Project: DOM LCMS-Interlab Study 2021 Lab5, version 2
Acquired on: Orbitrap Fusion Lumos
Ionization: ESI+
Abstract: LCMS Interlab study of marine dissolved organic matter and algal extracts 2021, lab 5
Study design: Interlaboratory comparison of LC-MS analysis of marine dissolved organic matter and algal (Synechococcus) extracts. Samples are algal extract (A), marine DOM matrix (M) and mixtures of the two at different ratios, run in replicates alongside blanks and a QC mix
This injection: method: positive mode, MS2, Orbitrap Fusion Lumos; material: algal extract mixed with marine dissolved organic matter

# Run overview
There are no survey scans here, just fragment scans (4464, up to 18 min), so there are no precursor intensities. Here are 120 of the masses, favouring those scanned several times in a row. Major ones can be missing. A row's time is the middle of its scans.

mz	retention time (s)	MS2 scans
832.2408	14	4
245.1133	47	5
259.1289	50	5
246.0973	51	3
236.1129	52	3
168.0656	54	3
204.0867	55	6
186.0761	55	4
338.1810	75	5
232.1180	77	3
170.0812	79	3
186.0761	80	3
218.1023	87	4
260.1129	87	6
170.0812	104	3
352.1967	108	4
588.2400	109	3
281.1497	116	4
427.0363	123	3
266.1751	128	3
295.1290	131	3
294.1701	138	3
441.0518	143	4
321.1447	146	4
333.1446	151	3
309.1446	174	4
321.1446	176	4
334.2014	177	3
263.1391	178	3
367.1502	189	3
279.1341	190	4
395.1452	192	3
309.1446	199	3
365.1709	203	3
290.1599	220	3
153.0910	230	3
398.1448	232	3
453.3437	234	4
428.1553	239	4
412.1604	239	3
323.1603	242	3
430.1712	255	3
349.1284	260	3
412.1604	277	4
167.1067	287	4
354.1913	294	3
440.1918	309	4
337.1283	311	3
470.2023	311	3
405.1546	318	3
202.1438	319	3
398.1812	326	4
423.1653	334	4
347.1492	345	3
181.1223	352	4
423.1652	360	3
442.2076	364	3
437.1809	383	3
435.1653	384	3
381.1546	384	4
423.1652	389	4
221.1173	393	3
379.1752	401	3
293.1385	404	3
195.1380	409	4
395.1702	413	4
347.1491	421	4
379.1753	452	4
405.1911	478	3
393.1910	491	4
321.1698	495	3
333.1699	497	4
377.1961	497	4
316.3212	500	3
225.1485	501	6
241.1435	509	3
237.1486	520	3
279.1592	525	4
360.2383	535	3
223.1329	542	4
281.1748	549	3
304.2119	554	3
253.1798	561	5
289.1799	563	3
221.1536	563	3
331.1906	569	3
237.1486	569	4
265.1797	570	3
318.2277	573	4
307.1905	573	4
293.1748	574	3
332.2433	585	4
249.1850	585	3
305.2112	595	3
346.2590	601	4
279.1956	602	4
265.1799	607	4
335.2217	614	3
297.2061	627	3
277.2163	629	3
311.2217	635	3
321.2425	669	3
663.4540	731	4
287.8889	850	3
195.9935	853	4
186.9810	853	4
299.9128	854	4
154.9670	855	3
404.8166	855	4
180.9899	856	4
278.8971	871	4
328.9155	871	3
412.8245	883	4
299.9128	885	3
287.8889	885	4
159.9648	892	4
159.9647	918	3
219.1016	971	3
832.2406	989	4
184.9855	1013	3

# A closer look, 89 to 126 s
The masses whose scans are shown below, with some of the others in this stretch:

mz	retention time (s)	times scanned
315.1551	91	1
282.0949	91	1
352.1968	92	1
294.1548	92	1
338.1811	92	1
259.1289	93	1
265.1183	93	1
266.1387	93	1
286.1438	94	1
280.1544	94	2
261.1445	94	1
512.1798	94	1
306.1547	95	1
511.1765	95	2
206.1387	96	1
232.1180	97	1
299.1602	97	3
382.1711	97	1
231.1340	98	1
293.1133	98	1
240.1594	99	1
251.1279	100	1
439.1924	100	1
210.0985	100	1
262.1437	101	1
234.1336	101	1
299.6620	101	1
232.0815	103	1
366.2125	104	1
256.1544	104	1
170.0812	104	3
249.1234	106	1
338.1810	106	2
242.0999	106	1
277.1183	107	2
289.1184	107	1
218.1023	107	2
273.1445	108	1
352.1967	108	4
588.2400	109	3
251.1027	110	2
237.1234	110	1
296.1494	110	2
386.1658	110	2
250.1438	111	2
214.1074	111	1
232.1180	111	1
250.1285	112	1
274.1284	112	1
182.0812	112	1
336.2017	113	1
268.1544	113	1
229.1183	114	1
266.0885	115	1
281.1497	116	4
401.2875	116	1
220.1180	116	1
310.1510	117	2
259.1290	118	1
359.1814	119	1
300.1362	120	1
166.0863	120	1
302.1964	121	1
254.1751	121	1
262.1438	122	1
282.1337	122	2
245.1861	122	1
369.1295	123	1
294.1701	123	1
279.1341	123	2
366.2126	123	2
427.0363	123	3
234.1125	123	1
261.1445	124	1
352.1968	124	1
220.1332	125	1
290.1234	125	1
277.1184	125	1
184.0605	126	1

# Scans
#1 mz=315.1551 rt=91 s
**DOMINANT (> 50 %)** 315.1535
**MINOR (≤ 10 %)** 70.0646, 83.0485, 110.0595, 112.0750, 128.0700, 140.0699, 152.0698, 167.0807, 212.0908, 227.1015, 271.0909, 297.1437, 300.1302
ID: Ion formula C14H23N2O6+; adduct and structure open. (p = 1.00).
Peak formulas, by exact mass:
  315.1535 C14H23N2O6+ (precursor)
  300.1302 C13H20N2O6+•
  297.1437 C14H21N2O5+ loss of H2O
  227.1015 C10H15N2O4+ loss of C4H8O2
  212.0908 C10H14NO4+
  167.0807 C8H11N2O2+
  152.0698 C8H10NO2+
  140.0699 C7H10NO2+
  128.0700 C6H10NO2+
  112.0750 C6H10NO+
  110.0595 C6H8NO+
  83.0485 C5H7O+
  70.0646 C4H8N+

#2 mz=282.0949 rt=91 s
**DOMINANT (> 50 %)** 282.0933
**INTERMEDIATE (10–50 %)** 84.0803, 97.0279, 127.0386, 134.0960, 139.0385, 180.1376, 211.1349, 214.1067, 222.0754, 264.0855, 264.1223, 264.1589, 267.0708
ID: Ion formula C11H17NNaO6+; adduct and structure open. This ion alone may not settle the call. (p = 0.94).
Peak formulas, by exact mass:
  282.0933 C11H17NNaO6+ (precursor)
  267.0708 C10H14NNaO6+•
  222.0754 C11H12NO4+
  214.1067 C10H16NO4+ loss of CHNaO2
  139.0385 C7H7O3+
  134.0960 C9H12N+
  127.0386 C6H7O3+
  97.0279 C5H5O2+
  84.0803 C5H10N+

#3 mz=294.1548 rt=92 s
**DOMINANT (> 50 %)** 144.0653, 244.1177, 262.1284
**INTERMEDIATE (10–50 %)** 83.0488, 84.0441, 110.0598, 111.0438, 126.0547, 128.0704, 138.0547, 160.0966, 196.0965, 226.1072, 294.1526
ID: Ion formula C12H24NO7+; adduct and structure open. (p = 1.00). Likely class: Organooxygen compounds.
Peak formulas, by exact mass:
  294.1526 C12H24NO7+ (precursor)
  262.1284 C11H20NO6+ loss of CH4O
  244.1177 C11H18NO5+
  226.1072 C11H16NO4+
  196.0965 C10H14NO3+
  160.0966 C7H14NO3+
  144.0653 C6H10NO3+
  138.0547 C7H8NO2+
  128.0704 C6H10NO2+
  126.0547 C6H8NO2+
  111.0438 C6H7O2+
  110.0598 C6H8NO+
  84.0441 C4H6NO+
  83.0488 C5H7O+

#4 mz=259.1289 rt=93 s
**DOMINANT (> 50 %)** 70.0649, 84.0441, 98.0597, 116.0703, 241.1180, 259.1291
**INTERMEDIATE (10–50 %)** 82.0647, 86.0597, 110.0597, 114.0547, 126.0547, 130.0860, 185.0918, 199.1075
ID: Ion formula C11H19N2O5+; adduct and structure open. (p = 0.99). Likely class: Carboxylic acids and derivatives.
Peak formulas, by exact mass:
  259.1291 C11H19N2O5+ (precursor)
  241.1180 C11H17N2O4+ loss of H2O
  199.1075 C9H15N2O3+ loss of C2H4O2
  185.0918 C8H13N2O3+ loss of C3H6O2
  130.0860 C6H12NO2+
  126.0547 C6H8NO2+
  116.0703 C5H10NO2+
  114.0547 C5H8NO2+
  110.0597 C6H8NO+
  98.0597 C5H8NO+
  86.0597 C4H8NO+
  84.0441 C4H6NO+
  82.0647 C5H8N+
  70.0649 C4H8N+

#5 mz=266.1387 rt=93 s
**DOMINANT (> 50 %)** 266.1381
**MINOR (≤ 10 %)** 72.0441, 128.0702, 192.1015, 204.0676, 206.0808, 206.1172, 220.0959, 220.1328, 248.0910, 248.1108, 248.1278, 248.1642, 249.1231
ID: Ion formula C14H20NO4+; adduct and structure open. (p = 0.97).
Peak formulas, by exact mass:
  266.1381 C14H20NO4+ (precursor)
  248.1278 C14H18NO3+ loss of H2O
  220.1328 C13H18NO2+ loss of CH2O2
  220.0959 C12H14NO3+ loss of C2H6O
  206.1172 C12H16NO2+ loss of C2H4O2
  206.0808 C11H12NO3+ loss of C3H8O
  192.1015 C11H14NO2+ loss of C3H6O2
  128.0702 C6H10NO2+
  72.0441 C3H6NO+

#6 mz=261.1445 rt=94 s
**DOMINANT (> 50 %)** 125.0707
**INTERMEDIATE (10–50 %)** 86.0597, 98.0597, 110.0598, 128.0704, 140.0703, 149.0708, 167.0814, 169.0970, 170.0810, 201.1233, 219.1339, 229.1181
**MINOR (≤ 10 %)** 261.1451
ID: C11H21N2O5+; most likely C11H20N2O5 as [M+H]+. No structure assigned. (p = 0.95).
Peak formulas, by exact mass:
  261.1451 C11H21N2O5+ (precursor)
  229.1181 C10H17N2O4+ loss of CH4O
  219.1339 C9H19N2O4+ loss of C2H2O
  201.1233 C9H17N2O3+ loss of C2H4O2
  170.0810 C8H12NO3+ loss of C3H9NO2
  169.0970 C8H13N2O2+ loss of C3H8O3
  167.0814 C8H11N2O2+
  149.0708 C8H9N2O+
  140.0703 C7H10NO2+
  128.0704 C6H10NO2+
  125.0707 C6H9N2O+
  110.0598 C6H8NO+
  98.0597 C5H8NO+
  86.0597 C4H8NO+

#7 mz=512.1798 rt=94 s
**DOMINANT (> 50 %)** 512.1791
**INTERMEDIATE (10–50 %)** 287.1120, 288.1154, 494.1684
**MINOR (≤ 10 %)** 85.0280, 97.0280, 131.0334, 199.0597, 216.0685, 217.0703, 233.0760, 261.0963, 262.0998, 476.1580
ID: Best formula C22H22FN9O5 as [M+H]+; not identified further.
Peak formulas, by exact mass:
  512.1791 C22H23FN9O5+ (precursor)
  494.1684 C22H21FN9O4+ loss of H2O
  476.1580 C22H19FN9O3+ loss of 2 H2O
  287.1120 C12H13N7O2+•
  261.0963 C10H11N7O2+•
  217.0703 C8H7N7O+•
  216.0685 C10H7FN5+
  199.0597 C9H11O5+
  131.0334 C5H7O4+
  97.0280 C5H5O2+
  85.0280 C4H5O2+

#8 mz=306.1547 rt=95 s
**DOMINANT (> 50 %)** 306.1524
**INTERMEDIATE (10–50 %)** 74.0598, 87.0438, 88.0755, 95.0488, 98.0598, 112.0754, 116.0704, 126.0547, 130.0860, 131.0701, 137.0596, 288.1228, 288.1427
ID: Ion formula C13H24NO7+; adduct and structure open. (p = 0.99).
Peak formulas, by exact mass:
  306.1524 C13H24NO7+ (precursor)
  137.0596 C8H9O2+
  131.0701 C6H11O3+
  130.0860 C6H12NO2+
  126.0547 C6H8NO2+
  116.0704 C5H10NO2+
  112.0754 C6H10NO+
  98.0598 C5H8NO+
  95.0488 C6H7O+
  88.0755 C4H10NO+
  87.0438 C4H7O2+
  74.0598 C3H8NO+

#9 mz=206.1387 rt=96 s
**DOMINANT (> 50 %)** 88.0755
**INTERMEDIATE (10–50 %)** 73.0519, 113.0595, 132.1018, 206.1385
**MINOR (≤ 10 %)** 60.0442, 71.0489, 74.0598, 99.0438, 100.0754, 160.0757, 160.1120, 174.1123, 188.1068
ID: Ion formula C9H20NO4+; adduct and structure open. (p = 0.99).
Peak formulas, by exact mass:
  206.1385 C9H20NO4+ (precursor)
  174.1123 C8H16NO3+ loss of CH4O
  132.1018 C6H14NO2+ loss of C3H6O2
  113.0595 C6H9O2+
  100.0754 C5H10NO+
  99.0438 C5H7O2+
  88.0755 C4H10NO+
  74.0598 C3H8NO+
  71.0489 C4H7O+
  60.0442 C2H6NO+

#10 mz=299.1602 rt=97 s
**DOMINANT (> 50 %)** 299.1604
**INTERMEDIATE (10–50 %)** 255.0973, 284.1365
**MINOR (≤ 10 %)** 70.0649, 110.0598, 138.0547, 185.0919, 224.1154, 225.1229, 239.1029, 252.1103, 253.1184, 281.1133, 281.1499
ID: C14H23N2O5+; most likely C14H22N2O5 as [M+H]+. No structure assigned. (p = 0.94).
Peak formulas, by exact mass:
  299.1604 C14H23N2O5+ (precursor)
  284.1365 C13H20N2O5+•
  281.1499 C14H21N2O4+ loss of H2O
  255.0973 C11H15N2O5+ loss of C3H8
  253.1184 C12H17N2O4+ loss of C2H6O
  252.1103 C12H16N2O4+•
  239.1029 C11H15N2O4+ loss of C3H8O
  225.1229 C11H17N2O3+ loss of C3H6O2
  224.1154 C11H16N2O3+•
  185.0919 C8H13N2O3+
  138.0547 C7H8NO2+
  110.0598 C6H8NO+
  70.0649 C4H8N+

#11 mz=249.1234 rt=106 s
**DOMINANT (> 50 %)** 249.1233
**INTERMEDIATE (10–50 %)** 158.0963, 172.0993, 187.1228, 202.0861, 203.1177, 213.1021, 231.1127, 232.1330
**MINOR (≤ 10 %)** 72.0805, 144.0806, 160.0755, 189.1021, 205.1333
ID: Ion formula C13H17N2O3+; adduct and structure open. (p = 1.00).
Peak formulas, by exact mass:
  249.1233 C13H17N2O3+ (precursor)
  231.1127 C13H15N2O2+ loss of H2O
  213.1021 C13H13N2O+ loss of 2 H2O
  205.1333 C12H17N2O+ loss of CO2
  203.1177 C12H15N2O+ loss of CH2O2
  202.0861 C12H12NO2+ loss of CH5NO
  189.1021 C11H13N2O+ loss of C2H4O2
  187.1228 C12H15N2+ loss of CH2O3
  172.0993 C11H12N2+•
  160.0755 C10H10NO+ loss of C3H7NO2
  158.0963 C11H12N+ loss of C2H5NO3
  144.0806 C10H10N+
  72.0805 C4H10N+

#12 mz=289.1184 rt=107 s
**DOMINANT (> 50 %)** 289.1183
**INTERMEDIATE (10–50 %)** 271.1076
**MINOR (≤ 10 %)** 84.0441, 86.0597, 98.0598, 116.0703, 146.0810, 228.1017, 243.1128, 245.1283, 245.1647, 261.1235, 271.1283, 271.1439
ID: Ion formula C15H17N2O4+; adduct and structure open. (p = 1.00).
Peak formulas, by exact mass:
  289.1183 C15H17N2O4+ (precursor)
  271.1076 C15H15N2O3+ loss of H2O
  245.1283 C14H17N2O2+ loss of CO2
  243.1128 C14H15N2O2+ loss of CH2O2
  228.1017 C14H14NO2+ loss of CH3NO2
  98.0598 C5H8NO+

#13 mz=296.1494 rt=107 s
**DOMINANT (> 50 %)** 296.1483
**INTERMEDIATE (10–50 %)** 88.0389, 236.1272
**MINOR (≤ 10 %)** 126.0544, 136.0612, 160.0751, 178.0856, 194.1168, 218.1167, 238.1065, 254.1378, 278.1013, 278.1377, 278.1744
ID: Ion formula C15H22NO5+; adduct and structure open. (p = 0.98).
Peak formulas, by exact mass:
  296.1483 C15H22NO5+ (precursor)
  278.1377 C15H20NO4+ loss of H2O
  254.1378 C13H20NO4+ loss of C2H2O
  238.1065 C12H16NO4+ loss of C3H6O
  236.1272 C13H18NO3+ loss of C2H4O2
  218.1167 C13H16NO2+ loss of C2H6O3
  194.1168 C11H16NO2+
  178.0856 C10H12NO2+
  160.0751 C10H10NO+
  126.0544 C6H8NO2+
  88.0389 C3H6NO2+

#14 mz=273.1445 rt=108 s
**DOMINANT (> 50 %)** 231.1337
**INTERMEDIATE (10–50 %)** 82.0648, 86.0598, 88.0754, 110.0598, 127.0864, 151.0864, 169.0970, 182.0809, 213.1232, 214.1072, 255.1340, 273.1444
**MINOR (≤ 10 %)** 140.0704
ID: Ion formula C12H21N2O5+; adduct and structure open. (p = 0.99).
Peak formulas, by exact mass:
  273.1444 C12H21N2O5+ (precursor)
  255.1340 C12H19N2O4+ loss of H2O
  231.1337 C10H19N2O4+ loss of C2H2O
  214.1072 C10H16NO4+ loss of C2H5NO
  213.1232 C10H17N2O3+ loss of C2H4O2
  182.0809 C9H12NO3+ loss of C3H9NO2
  169.0970 C8H13N2O2+
  151.0864 C8H11N2O+
  140.0704 C7H10NO2+
  127.0864 C6H11N2O+
  110.0598 C6H8NO+
  88.0754 C4H10NO+
  86.0598 C4H8NO+
  82.0648 C5H8N+

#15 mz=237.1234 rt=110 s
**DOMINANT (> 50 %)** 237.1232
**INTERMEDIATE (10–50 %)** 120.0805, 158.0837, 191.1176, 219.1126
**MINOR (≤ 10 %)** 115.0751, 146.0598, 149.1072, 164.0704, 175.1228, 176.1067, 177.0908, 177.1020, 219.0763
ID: C12H17N2O3+; most likely C12H16N2O3 as [M+H]+. No structure assigned. (p = 0.81).
Peak formulas, by exact mass:
  237.1232 C12H17N2O3+ (precursor)
  219.1126 C12H15N2O2+ loss of H2O
  191.1176 C11H15N2O+ loss of CH2O2
  177.1020 C10H13N2O+ loss of C2H4O2
  177.0908 C11H13O2+ loss of CH4N2O
  176.1067 C11H14NO+ loss of CH3NO2
  175.1228 C11H15N2+ loss of CH2O3
  164.0704 C9H10NO2+ loss of C3H7NO
  158.0837 C10H10N2+•
  149.1072 C9H13N2+ loss of C3H4O3
  146.0598 C9H8NO+ loss of C3H9NO2
  120.0805 C8H10N+
  115.0751 C6H11O2+

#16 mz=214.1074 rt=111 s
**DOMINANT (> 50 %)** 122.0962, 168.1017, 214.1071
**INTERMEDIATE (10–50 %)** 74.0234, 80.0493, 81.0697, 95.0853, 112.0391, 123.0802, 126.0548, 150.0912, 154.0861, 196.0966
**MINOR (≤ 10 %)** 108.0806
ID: Neutral formula C10H15NO4 ([M+H]+); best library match kainic acid, SMILES C=C(C)C1CNC(C(=O)O)C1CC(=O)O. Compound class: Carboxylic acids and derivatives.
Peak formulas, by exact mass:
  214.1071 C10H16NO4+ (precursor)
  196.0966 C10H14NO3+ loss of H2O
  168.1017 C9H14NO2+ loss of CH2O2
  154.0861 C8H12NO2+ (piece *C1C(C(=C)C)CNC1C(=O)O)
  150.0912 C9H12NO+ loss of CH2O2 + H2O
  126.0548 C6H8NO2+ loss of C4H8O2
  123.0802 C8H11O+ loss of C2H5NO3
  122.0962 C8H12N+ loss of C2H4O4
  112.0391 C5H6NO2+
  108.0806 C7H10N+
  95.0853 C7H11+
  81.0697 C6H9+
  80.0493 C5H6N+
  74.0234 C2H4NO2+

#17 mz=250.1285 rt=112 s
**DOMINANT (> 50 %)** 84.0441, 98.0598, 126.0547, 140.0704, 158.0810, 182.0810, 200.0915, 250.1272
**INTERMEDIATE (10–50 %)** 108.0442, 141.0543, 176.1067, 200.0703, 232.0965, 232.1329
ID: C10H20NO6+; most likely C10H19NO6 as [M+H]+. No structure assigned. (p = 0.96). Likely class: Organooxygen compounds.
Peak formulas, by exact mass:
  250.1272 C10H20NO6+ (precursor)
  200.0915 C9H14NO4+
  182.0810 C9H12NO3+
  158.0810 C7H12NO3+ loss of C3H8O3
  141.0543 C7H9O3+
  140.0704 C7H10NO2+
  126.0547 C6H8NO2+
  108.0442 C6H6NO+
  98.0598 C5H8NO+
  84.0441 C4H6NO+

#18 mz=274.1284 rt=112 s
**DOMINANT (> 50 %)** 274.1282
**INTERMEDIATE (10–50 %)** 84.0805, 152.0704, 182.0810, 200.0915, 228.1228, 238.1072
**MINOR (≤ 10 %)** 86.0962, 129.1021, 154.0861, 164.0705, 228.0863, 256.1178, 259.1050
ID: C12H20NO6+; most likely C12H19NO6 as [M+H]+. No structure assigned. (p = 0.91).
Peak formulas, by exact mass:
  274.1282 C12H20NO6+ (precursor)
  259.1050 C11H17NO6+•
  256.1178 C12H18NO5+ loss of H2O
  238.1072 C12H16NO4+ loss of 2 H2O
  228.1228 C11H18NO4+ loss of CH2O2
  228.0863 C10H14NO5+ loss of C2H6O
  200.0915 C9H14NO4+ loss of C3H6O2
  182.0810 C9H12NO3+ loss of C3H8O3
  164.0705 C9H10NO2+
  154.0861 C8H12NO2+
  152.0704 C8H10NO2+
  86.0962 C5H12N+
  84.0805 C5H10N+
Chance of each structure for C12H19NO6 [M+H]+:
  Mycosporine-GABA, COC1=C(NCCCC(=O)O)CC(O)(CO)CC1=O 0.37
  not listed 0.63

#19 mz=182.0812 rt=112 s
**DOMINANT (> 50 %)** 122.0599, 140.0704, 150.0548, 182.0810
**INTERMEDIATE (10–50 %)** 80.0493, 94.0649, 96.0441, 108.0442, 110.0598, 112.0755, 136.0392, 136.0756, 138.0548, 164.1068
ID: Ion formula C9H12NO3+; adduct and structure open. (p = 0.99).
Peak formulas, by exact mass:
  182.0810 C9H12NO3+ (precursor)
  150.0548 C8H8NO2+ loss of CH4O
  140.0704 C7H10NO2+ loss of C2H2O
  138.0548 C7H8NO2+ loss of C2H4O
  136.0756 C8H10NO+ loss of CH2O2
  136.0392 C7H6NO2+ loss of C2H6O
  122.0599 C7H8NO+ loss of C2H4O2
  112.0755 C6H10NO+ loss of C3H2O2
  110.0598 C6H8NO+ loss of C3H4O2
  108.0442 C6H6NO+ loss of C3H6O2
  96.0441 C5H6NO+ loss of C4H6O2
  94.0649 C6H8N+ loss of C3H4O3
  80.0493 C5H6N+

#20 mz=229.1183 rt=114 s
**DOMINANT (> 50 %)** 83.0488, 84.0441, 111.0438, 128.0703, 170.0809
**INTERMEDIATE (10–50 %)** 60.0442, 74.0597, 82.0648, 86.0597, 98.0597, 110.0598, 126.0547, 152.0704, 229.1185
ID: Ion formula C10H17N2O4+; adduct and structure open. (p = 1.00).
Peak formulas, by exact mass:
  229.1185 C10H17N2O4+ (precursor)
  170.0809 C8H12NO3+ loss of C2H5NO
  152.0704 C8H10NO2+ loss of C2H7NO2
  128.0703 C6H10NO2+
  126.0547 C6H8NO2+
  111.0438 C6H7O2+
  110.0598 C6H8NO+
  98.0597 C5H8NO+
  86.0597 C4H8NO+
  84.0441 C4H6NO+
  83.0488 C5H7O+
  82.0648 C5H8N+
  74.0597 C3H8NO+
  60.0442 C2H6NO+
Chance of each structure for C10H18N2O5 [M+H-H2O]+:
  CC(=O)NC1C(O)OC(C)C(O)C1NC(C)=O 0.07
  2,4-diacetamido-2,4,6-trideoxy-altrose, CC(=O)NC1C(C)OC(O)C(NC(C)=O)C1O 0.05
  not listed 0.88

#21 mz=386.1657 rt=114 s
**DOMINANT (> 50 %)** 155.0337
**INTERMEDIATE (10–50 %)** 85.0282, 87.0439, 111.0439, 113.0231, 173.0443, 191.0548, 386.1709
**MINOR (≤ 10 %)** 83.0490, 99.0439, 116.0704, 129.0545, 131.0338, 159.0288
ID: C14H28NO11+; most likely C14H24O11 as [M+NH4]+. No structure assigned. (p = 0.98). Likely class: Organooxygen compounds.
Peak formulas, by exact mass:
  191.0548 C7H11O6+
  173.0443 C7H9O5+
  159.0288 C6H7O5+
  155.0337 C7H7O4+
  131.0338 C5H7O4+
  129.0545 C6H9O3+
  113.0231 C5H5O3+
  111.0439 C6H7O2+
  99.0439 C5H7O2+
  87.0439 C4H7O2+
  85.0282 C4H5O2+
  83.0490 C5H7O+

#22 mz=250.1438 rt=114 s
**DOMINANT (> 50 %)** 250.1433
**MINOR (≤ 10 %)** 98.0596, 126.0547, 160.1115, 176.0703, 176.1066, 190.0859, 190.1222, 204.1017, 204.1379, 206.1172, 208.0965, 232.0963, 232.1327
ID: Ion formula C14H20NO3+; adduct and structure open. (p = 0.95).
Peak formulas, by exact mass:
  250.1433 C14H20NO3+ (precursor)
  232.1327 C14H18NO2+ loss of H2O
  208.0965 C11H14NO3+ loss of C3H6
  206.1172 C12H16NO2+ loss of C2H4O
  204.1379 C13H18NO+ loss of CH2O2
  204.1017 C12H14NO2+ loss of C2H6O
  190.1222 C12H16NO+ loss of C2H4O2
  190.0859 C11H12NO2+ loss of C3H8O
  176.1066 C11H14NO+ loss of C3H6O2
  176.0703 C10H10NO2+ loss of C4H10O
  160.1115 C11H14N+ loss of C3H6O3
  126.0547 C6H8NO2+
  98.0596 C5H8NO+

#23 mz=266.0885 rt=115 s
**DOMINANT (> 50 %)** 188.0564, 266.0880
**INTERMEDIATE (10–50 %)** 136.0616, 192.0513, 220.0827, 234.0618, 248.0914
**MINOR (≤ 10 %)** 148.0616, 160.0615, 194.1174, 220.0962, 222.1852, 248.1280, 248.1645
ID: C10H12N5O4+; most likely C10H11N5O4 as [M+H]+. No structure assigned. (p = 0.96). Likely class: Carboxylic acids and derivatives.
Peak formulas, by exact mass:
  266.0880 C10H12N5O4+ (precursor)
  234.0618 C9H8N5O3+ loss of CH4O
  220.0827 C9H10N5O2+ loss of CH2O2
  192.0513 C7H6N5O2+ loss of C3H6O2
  188.0564 C8H6N5O+ loss of C2H6O3
  160.0615 C7H6N5+
  148.0616 C6H6N5+
  136.0616 C5H6N5+
Chance of each structure for C10H11N5O4 [M+H]+:
  COC(=O)CC(Nc1ncnc2nc[nH]c12)C(=O)O (in silico) 0.10
  2-(7H-purin-6-ylamino)pentanedioic acid, O=C(O)CCC(Nc1ncnc2nc[nH]c12)C(=O)O 0.04
  not listed 0.86

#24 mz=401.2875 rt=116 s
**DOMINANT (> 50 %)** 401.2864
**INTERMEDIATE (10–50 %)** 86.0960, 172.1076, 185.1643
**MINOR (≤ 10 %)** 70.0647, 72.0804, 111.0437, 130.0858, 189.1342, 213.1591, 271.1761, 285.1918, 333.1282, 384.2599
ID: C18H37N6O4+; most likely C18H36N6O4 as [M+H]+. No structure assigned. (p = 0.94). Likely class: Polypeptides.
Peak formulas, by exact mass:
  401.2864 C18H37N6O4+ (precursor)
  384.2599 C18H34N5O4+ loss of NH3
  285.1918 C13H25N4O3+
  271.1761 C12H23N4O3+
  213.1591 C11H21N2O2+
  189.1342 C7H17N4O2+
  185.1643 C10H21N2O+
  172.1076 C7H14N3O2+
  130.0858 C6H12NO2+
  111.0437 C6H7O2+
  86.0960 C5H12N+
  72.0804 C4H10N+
  70.0647 C4H8N+

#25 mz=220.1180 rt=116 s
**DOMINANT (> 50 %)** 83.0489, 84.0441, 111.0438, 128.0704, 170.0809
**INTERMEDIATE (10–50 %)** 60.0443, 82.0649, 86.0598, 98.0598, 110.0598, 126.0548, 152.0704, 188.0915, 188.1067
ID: C9H18NO5+; most likely C9H17NO5 as [M+H]+. No structure assigned. (p = 0.96). Likely class: Organooxygen compounds.
Peak formulas, by exact mass:
  188.0915 C8H14NO4+ loss of CH4O
  170.0809 C8H12NO3+
  152.0704 C8H10NO2+
  128.0704 C6H10NO2+ loss of C3H8O3
  126.0548 C6H8NO2+
  111.0438 C6H7O2+
  110.0598 C6H8NO+
  98.0598 C5H8NO+
  86.0598 C4H8NO+
  84.0441 C4H6NO+
  83.0489 C5H7O+
  82.0649 C5H8N+
  60.0443 C2H6NO+

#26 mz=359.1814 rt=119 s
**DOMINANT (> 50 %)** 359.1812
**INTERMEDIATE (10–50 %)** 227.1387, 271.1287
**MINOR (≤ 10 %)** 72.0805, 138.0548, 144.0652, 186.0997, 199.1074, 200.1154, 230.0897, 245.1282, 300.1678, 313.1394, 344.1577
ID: C16H27N2O7+; most likely C16H26N2O7 as [M+H]+. No structure assigned. (p = 0.73).
Peak formulas, by exact mass:
  359.1812 C16H27N2O7+ (precursor)
  344.1577 C15H24N2O7+•
  313.1394 C14H21N2O6+ loss of C2H6O
  300.1678 C14H24N2O5+•
  271.1287 C12H19N2O5+ loss of C4H8O2
  245.1282 C14H17N2O2+
  227.1387 C11H19N2O3+
  199.1074 C9H15N2O3+
  144.0652 C6H10NO3+
  138.0548 C7H8NO2+
  72.0805 C4H10N+

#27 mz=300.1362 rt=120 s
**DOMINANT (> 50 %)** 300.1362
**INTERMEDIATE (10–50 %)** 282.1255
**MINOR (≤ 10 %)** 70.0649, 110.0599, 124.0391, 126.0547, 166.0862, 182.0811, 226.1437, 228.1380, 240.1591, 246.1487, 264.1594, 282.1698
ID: Ion formula C15H23ClNO3+; adduct and structure open. (p = 0.91).
Peak formulas, by exact mass:
  300.1362 C15H23ClNO3+ (precursor)
  282.1255 C15H21ClNO2+ loss of H2O
  264.1594 C15H22NO3+ loss of HCl
  246.1487 C15H20NO2+
  240.1591 C13H22NO3+ loss of C2HCl
  228.1380 C15H18NO+
  226.1437 C12H20NO3+ loss of C3H3Cl
  182.0811 C9H12NO3+
  166.0862 C9H12NO2+
  126.0547 C6H8NO2+
  124.0391 C6H6NO2+
  110.0599 C6H8NO+
  70.0649 C4H8N+

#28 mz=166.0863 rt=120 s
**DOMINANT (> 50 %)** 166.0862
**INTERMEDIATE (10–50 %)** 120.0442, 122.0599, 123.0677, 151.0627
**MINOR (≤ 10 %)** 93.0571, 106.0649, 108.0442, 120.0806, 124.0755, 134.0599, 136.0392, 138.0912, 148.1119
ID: Ion formula C9H12NO2+; adduct and structure open. (p = 1.00).
Peak formulas, by exact mass:
  166.0862 C9H12NO2+ (precursor)
  151.0627 C8H9NO2+•
  138.0912 C8H12NO+ loss of CO
  136.0392 C7H6NO2+ loss of C2H6
  134.0599 C8H8NO+ loss of CH4O
  124.0755 C7H10NO+ loss of C2H2O
  123.0677 C7H9NO+•
  122.0599 C7H8NO+ loss of C2H4O
  120.0806 C8H10N+ loss of CH2O2
  120.0442 C7H6NO+ loss of C2H6O
  108.0442 C6H6NO+ loss of C3H6O
  106.0649 C7H8N+ loss of C2H4O2
  93.0571 C6H7N+•

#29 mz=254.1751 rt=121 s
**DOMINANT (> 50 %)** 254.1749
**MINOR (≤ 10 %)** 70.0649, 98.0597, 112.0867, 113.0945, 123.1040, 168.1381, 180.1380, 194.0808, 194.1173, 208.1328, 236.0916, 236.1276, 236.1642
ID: Ion formula C14H24NO3+; adduct and structure open. (p = 0.91).
Peak formulas, by exact mass:
  254.1749 C14H24NO3+ (precursor)
  236.1642 C14H22NO2+ loss of H2O
  208.1328 C12H18NO2+ loss of C2H6O
  194.1173 C11H16NO2+ loss of C3H8O
  180.1380 C11H18NO+ loss of C3H6O2
  168.1381 C10H18NO+ loss of C4H6O2
  98.0597 C5H8NO+
  70.0649 C4H8N+

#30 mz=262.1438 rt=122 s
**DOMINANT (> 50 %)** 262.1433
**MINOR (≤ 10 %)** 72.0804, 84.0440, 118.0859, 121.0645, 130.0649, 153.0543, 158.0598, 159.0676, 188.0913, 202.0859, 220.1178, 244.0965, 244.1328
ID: Ion formula C15H20NO3+; adduct and structure open. (p = 1.00).
Peak formulas, by exact mass:
  262.1433 C15H20NO3+ (precursor)
  244.1328 C15H18NO2+ loss of H2O
  202.0859 C12H12NO2+ loss of C3H8O
  159.0676 C10H9NO+•
  158.0598 C10H8NO+
  153.0543 C8H9O3+
  130.0649 C9H8N+
  121.0645 C8H9O+
  118.0859 C5H12NO2+
  84.0440 C4H6NO+
  72.0804 C4H10N+

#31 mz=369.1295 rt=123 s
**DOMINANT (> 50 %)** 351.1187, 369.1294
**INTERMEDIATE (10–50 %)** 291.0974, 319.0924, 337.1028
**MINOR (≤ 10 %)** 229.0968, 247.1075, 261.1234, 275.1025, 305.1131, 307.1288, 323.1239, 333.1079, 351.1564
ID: C16H21N2O8+; most likely C16H20N2O8 as [M+H]+. No structure assigned. (p = 0.84).
Peak formulas, by exact mass:
  369.1294 C16H21N2O8+ (precursor)
  351.1187 C16H19N2O7+ loss of H2O
  337.1028 C15H17N2O7+ loss of CH4O
  333.1079 C16H17N2O6+ loss of 2 H2O
  323.1239 C15H19N2O6+ loss of CH2O2
  319.0924 C15H15N2O6+
  307.1288 C15H19N2O5+ loss of CH2O3
  305.1131 C15H17N2O5+ loss of CH2O2 + H2O
  291.0974 C14H15N2O5+ loss of C2H6O3
  275.1025 C14H15N2O4+ loss of C2H6O4
  261.1234 C14H17N2O3+
  247.1075 C13H15N2O3+
  229.0968 C13H13N2O2+

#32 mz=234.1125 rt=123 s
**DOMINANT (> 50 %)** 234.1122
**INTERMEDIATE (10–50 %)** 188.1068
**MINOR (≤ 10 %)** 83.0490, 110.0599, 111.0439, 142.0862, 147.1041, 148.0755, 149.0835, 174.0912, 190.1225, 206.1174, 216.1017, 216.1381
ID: Ion formula C13H16NO3+; adduct and structure open. (p = 1.00).
Peak formulas, by exact mass:
  234.1122 C13H16NO3+ (precursor)
  216.1017 C13H14NO2+ loss of H2O
  206.1174 C12H16NO2+ loss of CO
  190.1225 C12H16NO+ loss of CO2
  188.1068 C12H14NO+ loss of CH2O2
  174.0912 C11H12NO+ loss of C2H4O2
  148.0755 C9H10NO+ loss of C4H6O2
  142.0862 C7H12NO2+ loss of C6H4O
  111.0439 C6H7O2+
  110.0599 C6H8NO+
  83.0490 C5H7O+

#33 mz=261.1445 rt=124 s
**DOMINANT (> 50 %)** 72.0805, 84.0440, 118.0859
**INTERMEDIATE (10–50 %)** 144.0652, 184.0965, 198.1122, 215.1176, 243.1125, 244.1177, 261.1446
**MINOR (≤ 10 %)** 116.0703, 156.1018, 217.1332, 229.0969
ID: C11H21N2O5+; most likely C11H20N2O5 as [M+H]+. No structure assigned. (p = 0.96). Likely class: Carboxylic acids and derivatives.
Peak formulas, by exact mass:
  261.1446 C11H21N2O5+ (precursor)
  244.1177 C11H18NO5+ loss of NH3
  198.1122 C10H16NO3+ loss of CH5NO2
  184.0965 C9H14NO3+ loss of C2H7NO2
  156.1018 C8H14NO2+
  144.0652 C6H10NO3+
  118.0859 C5H12NO2+
  116.0703 C5H10NO2+
  84.0440 C4H6NO+
  72.0805 C4H10N+
Chance of each structure for C11H20N2O5 [M+H]+:
  COC(=O)C(N)CCC(=O)NC(C(=O)O)C(C)C (in silico) 0.12
  not listed 0.88

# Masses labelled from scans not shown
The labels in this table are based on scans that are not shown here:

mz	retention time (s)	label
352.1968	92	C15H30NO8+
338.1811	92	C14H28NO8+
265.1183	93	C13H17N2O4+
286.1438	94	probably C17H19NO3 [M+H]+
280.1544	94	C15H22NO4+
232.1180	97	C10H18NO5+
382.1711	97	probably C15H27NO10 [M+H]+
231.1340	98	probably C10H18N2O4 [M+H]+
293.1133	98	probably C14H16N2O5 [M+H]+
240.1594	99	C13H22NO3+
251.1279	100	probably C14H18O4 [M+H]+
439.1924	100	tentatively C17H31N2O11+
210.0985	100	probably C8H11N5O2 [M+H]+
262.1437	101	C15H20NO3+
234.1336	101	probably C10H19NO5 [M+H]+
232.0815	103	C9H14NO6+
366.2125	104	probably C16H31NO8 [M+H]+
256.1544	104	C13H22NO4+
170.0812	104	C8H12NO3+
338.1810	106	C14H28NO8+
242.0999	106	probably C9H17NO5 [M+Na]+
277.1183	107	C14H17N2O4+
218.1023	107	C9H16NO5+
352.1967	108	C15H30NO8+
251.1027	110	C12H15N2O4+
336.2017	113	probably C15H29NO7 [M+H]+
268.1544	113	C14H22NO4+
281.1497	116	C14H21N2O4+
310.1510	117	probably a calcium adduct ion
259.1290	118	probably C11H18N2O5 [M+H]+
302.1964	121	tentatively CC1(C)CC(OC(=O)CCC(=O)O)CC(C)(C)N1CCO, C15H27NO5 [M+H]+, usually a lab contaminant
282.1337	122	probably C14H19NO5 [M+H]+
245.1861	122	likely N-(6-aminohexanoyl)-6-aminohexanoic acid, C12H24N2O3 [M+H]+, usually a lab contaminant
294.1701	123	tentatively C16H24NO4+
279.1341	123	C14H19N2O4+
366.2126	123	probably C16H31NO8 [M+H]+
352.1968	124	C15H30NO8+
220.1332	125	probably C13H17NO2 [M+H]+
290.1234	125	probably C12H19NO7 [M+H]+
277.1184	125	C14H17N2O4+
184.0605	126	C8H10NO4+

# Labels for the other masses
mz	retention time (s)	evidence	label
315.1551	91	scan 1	C14H23N2O6+
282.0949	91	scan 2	probably C11H17NNaO6+
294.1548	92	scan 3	C12H24NO7+
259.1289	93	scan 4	C11H19N2O5+
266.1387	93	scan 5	C14H20NO4+
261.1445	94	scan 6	probably C11H20N2O5 [M+H]+
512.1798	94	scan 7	probably C22H22FN9O5 [M+H]+
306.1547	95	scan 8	C13H24NO7+
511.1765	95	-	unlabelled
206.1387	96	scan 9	C9H20NO4+
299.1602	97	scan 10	probably C14H22N2O5 [M+H]+
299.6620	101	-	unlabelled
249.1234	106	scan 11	C13H17N2O3+
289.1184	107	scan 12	C15H17N2O4+
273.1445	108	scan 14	C12H21N2O5+
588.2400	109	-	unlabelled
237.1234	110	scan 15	probably C12H16N2O3 [M+H]+
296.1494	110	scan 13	C15H22NO5+
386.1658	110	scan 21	probably C14H24O11 [M+NH4]+
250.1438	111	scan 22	C14H20NO3+
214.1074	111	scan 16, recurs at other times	putatively kainic acid, C10H15NO4 [M+H]+ (perhaps background, or a peak's tail)
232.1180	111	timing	probably [M+H-H2O]+ of the molecule that gives 250.1285 (C10H19NO6)
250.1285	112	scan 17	probably C10H19NO6 [M+H]+
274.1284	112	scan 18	probably C12H19NO6 [M+H]+
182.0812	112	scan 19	C9H12NO3+
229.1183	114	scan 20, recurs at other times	C10H17N2O4+ (perhaps background, or a peak's tail)
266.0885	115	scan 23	probably C10H11N5O4 [M+H]+
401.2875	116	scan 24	probably C18H36N6O4 [M+H]+
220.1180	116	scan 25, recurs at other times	probably C9H17NO5 [M+H]+ (perhaps background, or a peak's tail)
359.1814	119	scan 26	probably C16H26N2O7 [M+H]+
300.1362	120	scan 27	C15H23ClNO3+
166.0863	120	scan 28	C9H12NO2+
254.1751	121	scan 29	C14H24NO3+
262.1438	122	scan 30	C15H20NO3+
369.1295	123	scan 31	probably C16H20N2O8 [M+H]+
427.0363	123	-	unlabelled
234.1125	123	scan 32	C13H16NO3+
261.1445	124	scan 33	probably C11H20N2O5 [M+H]+

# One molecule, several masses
- At 112 s, 2 masses probably come from one molecule, C10H19NO6: 250.1285 [M+H]+ and 232.1180 [M+H-H2O]+.